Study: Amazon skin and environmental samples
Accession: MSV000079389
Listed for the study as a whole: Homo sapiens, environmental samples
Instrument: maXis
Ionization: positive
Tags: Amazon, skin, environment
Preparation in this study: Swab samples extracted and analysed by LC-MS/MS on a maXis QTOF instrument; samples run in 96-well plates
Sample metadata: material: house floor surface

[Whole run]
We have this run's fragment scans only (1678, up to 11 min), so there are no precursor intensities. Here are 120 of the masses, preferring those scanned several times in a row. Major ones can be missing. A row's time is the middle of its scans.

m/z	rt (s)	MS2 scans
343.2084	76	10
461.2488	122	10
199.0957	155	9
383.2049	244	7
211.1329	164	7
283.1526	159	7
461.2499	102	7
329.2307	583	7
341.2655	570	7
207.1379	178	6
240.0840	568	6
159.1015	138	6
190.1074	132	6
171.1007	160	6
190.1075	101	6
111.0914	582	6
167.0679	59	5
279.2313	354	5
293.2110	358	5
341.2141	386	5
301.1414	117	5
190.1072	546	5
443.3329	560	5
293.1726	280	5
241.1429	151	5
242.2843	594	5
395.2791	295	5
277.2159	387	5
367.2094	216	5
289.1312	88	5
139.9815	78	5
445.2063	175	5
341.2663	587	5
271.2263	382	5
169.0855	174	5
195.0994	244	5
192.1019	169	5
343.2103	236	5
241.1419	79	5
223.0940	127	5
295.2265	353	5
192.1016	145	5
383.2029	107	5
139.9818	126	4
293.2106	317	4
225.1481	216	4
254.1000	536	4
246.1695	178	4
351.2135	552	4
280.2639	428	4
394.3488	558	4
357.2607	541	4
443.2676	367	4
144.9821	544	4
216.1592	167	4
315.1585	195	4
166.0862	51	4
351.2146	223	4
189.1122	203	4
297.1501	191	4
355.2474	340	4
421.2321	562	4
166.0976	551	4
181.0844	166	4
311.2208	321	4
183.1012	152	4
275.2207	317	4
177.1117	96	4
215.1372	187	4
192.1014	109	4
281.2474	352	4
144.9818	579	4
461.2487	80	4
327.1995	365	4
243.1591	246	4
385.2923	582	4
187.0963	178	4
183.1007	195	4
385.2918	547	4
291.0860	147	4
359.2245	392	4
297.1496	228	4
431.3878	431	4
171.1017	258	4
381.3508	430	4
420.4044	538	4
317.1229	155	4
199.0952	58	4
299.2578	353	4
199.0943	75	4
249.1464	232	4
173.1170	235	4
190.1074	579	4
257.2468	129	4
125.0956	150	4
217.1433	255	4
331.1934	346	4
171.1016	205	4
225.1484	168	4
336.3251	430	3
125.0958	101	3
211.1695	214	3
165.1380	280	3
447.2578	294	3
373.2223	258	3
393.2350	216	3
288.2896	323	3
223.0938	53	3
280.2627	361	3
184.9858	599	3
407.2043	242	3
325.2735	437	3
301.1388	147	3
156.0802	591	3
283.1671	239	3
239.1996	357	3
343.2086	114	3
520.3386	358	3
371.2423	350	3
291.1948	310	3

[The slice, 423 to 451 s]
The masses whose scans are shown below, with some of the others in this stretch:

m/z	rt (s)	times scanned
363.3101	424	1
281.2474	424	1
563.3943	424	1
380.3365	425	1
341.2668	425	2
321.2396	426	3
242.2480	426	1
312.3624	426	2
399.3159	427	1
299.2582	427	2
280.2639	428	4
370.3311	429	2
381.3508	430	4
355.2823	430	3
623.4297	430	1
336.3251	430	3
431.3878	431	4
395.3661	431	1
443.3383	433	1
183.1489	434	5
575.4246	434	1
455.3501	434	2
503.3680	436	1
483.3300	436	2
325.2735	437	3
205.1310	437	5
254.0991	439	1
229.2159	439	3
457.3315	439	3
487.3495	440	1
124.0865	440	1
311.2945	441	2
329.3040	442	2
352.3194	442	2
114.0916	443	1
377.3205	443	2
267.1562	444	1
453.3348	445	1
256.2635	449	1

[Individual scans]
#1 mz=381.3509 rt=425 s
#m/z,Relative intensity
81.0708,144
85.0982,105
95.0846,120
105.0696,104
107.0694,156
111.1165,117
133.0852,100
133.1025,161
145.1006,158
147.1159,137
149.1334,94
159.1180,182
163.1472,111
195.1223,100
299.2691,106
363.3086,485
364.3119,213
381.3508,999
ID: Ion formula probably C28H45+. A better scan would help confirm this.

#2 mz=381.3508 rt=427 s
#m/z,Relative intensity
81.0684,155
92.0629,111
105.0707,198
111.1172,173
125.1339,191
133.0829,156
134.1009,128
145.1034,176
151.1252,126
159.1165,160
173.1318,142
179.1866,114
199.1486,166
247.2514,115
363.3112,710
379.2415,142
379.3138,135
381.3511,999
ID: Ion formula probably C28H45+. A better scan would help confirm this.

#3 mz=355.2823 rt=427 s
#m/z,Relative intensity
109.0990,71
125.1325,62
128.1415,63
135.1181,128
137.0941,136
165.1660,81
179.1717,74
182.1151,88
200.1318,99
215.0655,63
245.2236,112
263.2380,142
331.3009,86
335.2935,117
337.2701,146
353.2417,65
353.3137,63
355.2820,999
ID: The ion is C21H39O4+. A better scan would help confirm this.

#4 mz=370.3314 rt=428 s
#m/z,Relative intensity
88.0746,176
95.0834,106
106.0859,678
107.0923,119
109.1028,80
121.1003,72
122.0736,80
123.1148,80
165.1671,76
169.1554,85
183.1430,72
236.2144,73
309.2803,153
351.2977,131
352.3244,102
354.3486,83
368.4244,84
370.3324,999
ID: The ion is C22H44NO3+.

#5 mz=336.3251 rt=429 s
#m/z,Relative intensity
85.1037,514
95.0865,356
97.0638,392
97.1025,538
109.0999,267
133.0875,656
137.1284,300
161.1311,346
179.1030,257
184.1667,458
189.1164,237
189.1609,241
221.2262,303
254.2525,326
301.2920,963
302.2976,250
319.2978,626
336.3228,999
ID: Losses from the precursor: NH3 to 319.2978. By mass alone: 95.0865 C7H11+. No confident formula. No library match.

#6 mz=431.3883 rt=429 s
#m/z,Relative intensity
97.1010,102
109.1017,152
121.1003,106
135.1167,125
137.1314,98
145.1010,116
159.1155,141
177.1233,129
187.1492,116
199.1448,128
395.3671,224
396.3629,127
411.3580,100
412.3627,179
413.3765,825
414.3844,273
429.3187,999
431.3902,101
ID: The ion is C29H51O2+.
Annotated peaks: 97.1010: C7H13+ | 109.1017: C8H13+ | 121.1003: C9H13+ | 135.1167: C10H15+ | 145.1010: C11H13+ | 187.1492: C14H19+ | 395.3671: C29H47+ loss of 2 H2O | 413.3765: C29H49O+ loss of H2O | 414.3844: C29H50O+• | 431.3902: C29H51O2+ (precursor)

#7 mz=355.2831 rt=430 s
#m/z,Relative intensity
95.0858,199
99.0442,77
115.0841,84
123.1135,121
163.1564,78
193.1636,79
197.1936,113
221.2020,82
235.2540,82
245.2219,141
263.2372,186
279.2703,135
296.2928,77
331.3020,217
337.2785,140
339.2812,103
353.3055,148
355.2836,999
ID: The ion is C21H39O4+. A better scan would help confirm this.

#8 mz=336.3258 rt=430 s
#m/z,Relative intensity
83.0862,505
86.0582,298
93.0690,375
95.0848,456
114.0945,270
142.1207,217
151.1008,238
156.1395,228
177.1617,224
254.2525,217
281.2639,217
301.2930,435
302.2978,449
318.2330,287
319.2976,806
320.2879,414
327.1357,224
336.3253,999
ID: Ion formula probably C22H42NO+.

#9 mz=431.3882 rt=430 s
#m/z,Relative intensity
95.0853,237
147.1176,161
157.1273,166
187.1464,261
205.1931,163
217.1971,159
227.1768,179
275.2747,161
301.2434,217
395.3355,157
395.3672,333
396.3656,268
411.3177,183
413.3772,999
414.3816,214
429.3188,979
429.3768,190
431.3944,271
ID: The ion is C29H51O2+. Much of the strong signal is not assigned to this ion.

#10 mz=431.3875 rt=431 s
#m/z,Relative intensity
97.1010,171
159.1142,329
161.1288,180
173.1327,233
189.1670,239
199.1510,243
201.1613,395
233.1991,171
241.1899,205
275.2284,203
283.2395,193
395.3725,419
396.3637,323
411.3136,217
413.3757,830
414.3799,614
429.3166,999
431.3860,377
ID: The ion is C29H51O2+. A better scan would help confirm this. Much of the strong signal is not assigned to this ion.

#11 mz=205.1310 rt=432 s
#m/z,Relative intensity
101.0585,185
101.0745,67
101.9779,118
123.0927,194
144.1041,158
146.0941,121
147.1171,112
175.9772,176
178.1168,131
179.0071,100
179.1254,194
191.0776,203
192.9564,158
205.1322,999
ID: The ion is C10H18N2NaO+. Another ion of the same compound would help confirm this.

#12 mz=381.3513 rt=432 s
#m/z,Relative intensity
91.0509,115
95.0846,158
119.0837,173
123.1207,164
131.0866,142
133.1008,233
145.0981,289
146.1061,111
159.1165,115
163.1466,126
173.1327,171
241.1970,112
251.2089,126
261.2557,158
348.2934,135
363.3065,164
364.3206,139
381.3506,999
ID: Ion formula probably C28H45+. A better scan would help confirm this.

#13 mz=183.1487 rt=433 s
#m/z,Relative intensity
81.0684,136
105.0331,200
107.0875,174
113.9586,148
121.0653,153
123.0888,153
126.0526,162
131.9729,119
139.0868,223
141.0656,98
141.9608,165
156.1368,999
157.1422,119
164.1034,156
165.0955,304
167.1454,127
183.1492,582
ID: The ion is C10H19N2O+. A better scan would help confirm this.

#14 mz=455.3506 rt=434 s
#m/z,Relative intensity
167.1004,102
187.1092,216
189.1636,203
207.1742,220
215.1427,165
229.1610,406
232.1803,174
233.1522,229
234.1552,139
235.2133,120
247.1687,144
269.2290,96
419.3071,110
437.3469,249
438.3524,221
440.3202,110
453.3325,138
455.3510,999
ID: The ion is C30H47O3+. A better scan would help confirm this.

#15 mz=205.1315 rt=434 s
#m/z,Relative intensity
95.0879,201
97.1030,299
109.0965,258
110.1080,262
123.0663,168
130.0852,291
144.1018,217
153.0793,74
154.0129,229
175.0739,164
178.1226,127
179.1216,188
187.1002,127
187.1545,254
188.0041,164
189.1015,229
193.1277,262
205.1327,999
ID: The ion is C10H18N2NaO+. Another ion of the same compound would help confirm this.

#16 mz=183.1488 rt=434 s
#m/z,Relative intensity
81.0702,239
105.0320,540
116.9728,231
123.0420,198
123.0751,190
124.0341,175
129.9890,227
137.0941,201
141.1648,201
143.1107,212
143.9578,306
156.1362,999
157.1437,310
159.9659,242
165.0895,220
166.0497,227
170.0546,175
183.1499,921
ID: The ion is C10H19N2O+. A better scan would help confirm this. Much of the strong signal is not assigned to this ion.

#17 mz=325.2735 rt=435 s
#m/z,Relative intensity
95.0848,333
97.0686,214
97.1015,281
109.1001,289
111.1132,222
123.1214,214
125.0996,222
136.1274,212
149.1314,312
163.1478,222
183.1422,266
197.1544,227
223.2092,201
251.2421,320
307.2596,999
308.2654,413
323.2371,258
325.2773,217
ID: Ion formula probably C20H37O3+. Much of the strong signal is not assigned to this ion.

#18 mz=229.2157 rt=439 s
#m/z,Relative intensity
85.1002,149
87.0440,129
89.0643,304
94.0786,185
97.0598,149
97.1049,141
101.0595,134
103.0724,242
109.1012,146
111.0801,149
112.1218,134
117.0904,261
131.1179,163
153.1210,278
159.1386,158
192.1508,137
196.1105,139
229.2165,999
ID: The ion is C14H29O2+. A better scan would help confirm this. Much of the strong signal is not assigned to this ion.

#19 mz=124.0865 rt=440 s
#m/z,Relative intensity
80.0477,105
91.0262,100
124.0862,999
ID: Ion formula probably C6H10N3+. A better scan would help confirm this.

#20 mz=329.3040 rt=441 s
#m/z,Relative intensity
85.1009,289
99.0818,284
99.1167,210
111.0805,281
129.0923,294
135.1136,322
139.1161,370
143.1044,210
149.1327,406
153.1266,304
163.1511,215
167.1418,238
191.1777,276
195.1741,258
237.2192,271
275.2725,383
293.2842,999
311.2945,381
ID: Ion formula probably C20H41O3+. Much of the strong signal is not assigned to this ion.

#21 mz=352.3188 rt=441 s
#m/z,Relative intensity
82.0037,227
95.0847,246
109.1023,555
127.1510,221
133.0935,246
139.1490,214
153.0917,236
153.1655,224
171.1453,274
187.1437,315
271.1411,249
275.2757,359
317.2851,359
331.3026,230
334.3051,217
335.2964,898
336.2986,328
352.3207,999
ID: Ion formula probably C22H42NO2+. A better scan would help confirm this.

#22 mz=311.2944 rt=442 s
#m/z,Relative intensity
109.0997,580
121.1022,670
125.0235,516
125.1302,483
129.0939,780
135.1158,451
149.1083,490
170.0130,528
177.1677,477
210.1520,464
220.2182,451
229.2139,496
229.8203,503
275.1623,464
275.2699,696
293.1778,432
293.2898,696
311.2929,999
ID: Ion formula probably C20H39O2+. Much of the strong signal is not assigned to this ion.

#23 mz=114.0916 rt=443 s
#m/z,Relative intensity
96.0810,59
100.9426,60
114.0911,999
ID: Ion formula probably C6H12NO+. A better scan would help confirm this.

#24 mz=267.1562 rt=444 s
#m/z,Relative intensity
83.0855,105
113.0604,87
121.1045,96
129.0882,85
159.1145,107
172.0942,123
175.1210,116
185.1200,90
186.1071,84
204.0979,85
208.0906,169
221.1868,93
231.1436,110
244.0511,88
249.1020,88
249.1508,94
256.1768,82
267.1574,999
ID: By mass alone: 113.0604 C6H9O2+, 83.0855 C6H11+. No confident formula. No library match.

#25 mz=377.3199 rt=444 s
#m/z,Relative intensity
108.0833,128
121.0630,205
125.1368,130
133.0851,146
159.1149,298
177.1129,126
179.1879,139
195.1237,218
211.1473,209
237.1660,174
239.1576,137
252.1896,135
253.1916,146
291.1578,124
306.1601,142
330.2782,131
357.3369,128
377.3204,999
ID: Ion formula probably C28H41+. A better scan would help confirm this. Much of the strong signal is not assigned to this ion.

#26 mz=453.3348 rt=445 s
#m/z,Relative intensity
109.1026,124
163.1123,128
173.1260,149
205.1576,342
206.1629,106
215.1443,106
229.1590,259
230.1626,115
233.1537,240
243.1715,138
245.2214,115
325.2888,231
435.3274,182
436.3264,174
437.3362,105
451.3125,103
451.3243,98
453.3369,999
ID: The ion is C30H45O3+. A better scan would help confirm this.

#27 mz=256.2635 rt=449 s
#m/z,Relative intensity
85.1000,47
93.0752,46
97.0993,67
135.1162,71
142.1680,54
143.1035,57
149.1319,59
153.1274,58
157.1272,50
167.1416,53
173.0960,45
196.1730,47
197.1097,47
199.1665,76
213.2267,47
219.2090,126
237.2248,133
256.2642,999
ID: Ion formula probably C16H34NO+. A better scan would help confirm this.

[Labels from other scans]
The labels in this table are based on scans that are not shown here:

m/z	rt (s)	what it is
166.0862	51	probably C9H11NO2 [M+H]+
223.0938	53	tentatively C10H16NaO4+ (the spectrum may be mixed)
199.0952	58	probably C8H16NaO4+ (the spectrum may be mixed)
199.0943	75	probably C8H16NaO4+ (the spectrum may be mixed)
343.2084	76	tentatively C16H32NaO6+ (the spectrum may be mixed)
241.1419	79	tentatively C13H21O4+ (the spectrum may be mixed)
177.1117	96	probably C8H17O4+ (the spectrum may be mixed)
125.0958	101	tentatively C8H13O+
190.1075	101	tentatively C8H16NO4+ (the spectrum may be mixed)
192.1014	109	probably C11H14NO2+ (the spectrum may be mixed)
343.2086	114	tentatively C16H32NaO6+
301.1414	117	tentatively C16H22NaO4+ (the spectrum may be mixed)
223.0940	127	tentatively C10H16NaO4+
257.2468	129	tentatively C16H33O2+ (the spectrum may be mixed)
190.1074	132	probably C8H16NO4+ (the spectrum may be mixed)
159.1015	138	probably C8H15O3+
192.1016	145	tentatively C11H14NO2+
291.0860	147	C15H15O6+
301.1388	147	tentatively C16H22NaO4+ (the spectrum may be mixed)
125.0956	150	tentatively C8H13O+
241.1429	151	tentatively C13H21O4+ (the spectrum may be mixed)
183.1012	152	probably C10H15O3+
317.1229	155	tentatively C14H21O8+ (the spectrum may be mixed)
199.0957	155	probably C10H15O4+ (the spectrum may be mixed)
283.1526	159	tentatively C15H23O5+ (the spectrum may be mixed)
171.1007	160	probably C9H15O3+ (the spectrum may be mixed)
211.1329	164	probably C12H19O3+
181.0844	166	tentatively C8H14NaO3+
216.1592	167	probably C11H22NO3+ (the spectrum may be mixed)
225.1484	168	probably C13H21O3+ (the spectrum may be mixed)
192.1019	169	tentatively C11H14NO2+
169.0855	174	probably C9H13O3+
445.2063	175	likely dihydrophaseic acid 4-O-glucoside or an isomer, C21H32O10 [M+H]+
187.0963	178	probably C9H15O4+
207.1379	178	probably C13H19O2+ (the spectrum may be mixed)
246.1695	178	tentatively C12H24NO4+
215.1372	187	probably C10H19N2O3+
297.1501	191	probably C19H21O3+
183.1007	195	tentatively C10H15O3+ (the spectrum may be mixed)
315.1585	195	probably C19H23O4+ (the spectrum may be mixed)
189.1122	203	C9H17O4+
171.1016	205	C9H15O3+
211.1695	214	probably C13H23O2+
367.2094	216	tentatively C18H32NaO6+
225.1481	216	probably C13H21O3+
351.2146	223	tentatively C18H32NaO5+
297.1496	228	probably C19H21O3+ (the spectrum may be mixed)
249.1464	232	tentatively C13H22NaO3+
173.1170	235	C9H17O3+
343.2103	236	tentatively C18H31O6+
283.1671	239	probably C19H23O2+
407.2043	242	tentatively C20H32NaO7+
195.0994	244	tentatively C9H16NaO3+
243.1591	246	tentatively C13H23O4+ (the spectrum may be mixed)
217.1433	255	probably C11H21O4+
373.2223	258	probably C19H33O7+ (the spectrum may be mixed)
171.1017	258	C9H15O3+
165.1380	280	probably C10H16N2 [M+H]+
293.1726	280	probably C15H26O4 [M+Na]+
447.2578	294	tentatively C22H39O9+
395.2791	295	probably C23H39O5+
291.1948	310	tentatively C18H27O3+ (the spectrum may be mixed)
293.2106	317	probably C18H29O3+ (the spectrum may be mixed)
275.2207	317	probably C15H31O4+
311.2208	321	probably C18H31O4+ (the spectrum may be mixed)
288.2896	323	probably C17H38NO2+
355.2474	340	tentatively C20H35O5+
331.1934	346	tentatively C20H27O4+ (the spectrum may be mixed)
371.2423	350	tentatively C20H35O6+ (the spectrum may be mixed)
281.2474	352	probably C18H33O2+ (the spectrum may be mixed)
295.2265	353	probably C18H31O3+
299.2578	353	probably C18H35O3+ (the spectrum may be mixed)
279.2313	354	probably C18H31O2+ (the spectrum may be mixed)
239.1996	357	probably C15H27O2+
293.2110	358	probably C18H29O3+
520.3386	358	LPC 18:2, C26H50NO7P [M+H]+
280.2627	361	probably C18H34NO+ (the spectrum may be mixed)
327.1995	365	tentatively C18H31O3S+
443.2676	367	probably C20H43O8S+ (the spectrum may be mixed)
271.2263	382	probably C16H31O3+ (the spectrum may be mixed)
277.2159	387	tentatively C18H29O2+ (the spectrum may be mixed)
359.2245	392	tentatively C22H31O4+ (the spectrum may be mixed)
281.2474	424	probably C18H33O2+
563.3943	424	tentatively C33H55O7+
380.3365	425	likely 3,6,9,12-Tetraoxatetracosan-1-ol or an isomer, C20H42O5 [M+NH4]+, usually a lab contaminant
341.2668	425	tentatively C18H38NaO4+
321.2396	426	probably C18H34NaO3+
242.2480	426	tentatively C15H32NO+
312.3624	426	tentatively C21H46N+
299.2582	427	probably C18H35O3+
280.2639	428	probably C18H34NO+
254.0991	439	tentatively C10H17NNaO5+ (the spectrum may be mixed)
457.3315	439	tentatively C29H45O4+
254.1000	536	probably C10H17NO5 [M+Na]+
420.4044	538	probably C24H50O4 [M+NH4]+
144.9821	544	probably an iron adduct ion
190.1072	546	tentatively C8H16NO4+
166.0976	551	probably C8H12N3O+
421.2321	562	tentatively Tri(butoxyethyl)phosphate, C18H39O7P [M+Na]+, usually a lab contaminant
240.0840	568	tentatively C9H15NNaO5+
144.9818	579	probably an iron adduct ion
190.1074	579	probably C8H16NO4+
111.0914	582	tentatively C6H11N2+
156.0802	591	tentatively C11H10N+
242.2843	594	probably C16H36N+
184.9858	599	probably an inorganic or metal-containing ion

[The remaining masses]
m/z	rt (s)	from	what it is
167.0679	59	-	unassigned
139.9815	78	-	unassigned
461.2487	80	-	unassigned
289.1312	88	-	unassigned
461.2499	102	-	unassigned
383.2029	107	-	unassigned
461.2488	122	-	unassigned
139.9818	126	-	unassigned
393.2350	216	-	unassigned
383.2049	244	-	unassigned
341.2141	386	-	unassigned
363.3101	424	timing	probably [M+H]+ of the molecule that gives 380.3365 (likely 3,6,9,12-Tetraoxatetracosan-1-ol or an isomer), usually a lab contaminant
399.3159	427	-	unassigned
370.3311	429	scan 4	probably C22H44NO3+
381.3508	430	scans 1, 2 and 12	tentatively C28H45+
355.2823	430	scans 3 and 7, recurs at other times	probably C21H39O4+ (perhaps background, or a peak's tail)
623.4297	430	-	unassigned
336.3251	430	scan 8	tentatively C22H42NO+
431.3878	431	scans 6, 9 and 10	C29H51O2+
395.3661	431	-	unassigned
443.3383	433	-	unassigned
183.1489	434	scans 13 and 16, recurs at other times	probably C10H19N2O+ (perhaps background, or a peak's tail)
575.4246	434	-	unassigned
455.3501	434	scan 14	probably C30H47O3+
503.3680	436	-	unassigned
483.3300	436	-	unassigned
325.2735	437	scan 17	tentatively C20H37O3+ (the spectrum may be mixed)
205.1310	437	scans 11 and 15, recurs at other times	probably C10H18N2NaO+ (perhaps background, or a peak's tail)
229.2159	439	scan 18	probably C14H29O2+ (the spectrum may be mixed)
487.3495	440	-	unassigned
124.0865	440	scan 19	tentatively C6H10N3+
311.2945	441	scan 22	tentatively C20H39O2+ (the spectrum may be mixed)
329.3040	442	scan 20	tentatively C20H41O3+ (the spectrum may be mixed)
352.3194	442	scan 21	tentatively C22H42NO2+
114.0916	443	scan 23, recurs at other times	tentatively C6H12NO+ (perhaps background, or a peak's tail)
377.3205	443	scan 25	tentatively C28H41+ (the spectrum may be mixed)
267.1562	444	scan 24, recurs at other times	unassigned (perhaps background, or a peak's tail)
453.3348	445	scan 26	probably C30H45O3+
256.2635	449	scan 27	tentatively C16H34NO+
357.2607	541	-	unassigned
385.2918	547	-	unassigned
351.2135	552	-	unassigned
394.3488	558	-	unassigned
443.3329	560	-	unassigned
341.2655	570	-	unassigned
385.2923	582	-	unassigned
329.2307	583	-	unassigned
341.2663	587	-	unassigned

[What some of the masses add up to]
- At 425 s, 2 masses probably come from one molecule, likely 3,6,9,12-Tetraoxatetracosan-1-ol or an isomer (C20H42O5), usually a lab contaminant: 380.3365 [M+NH4]+ and 363.3101 [M+H]+.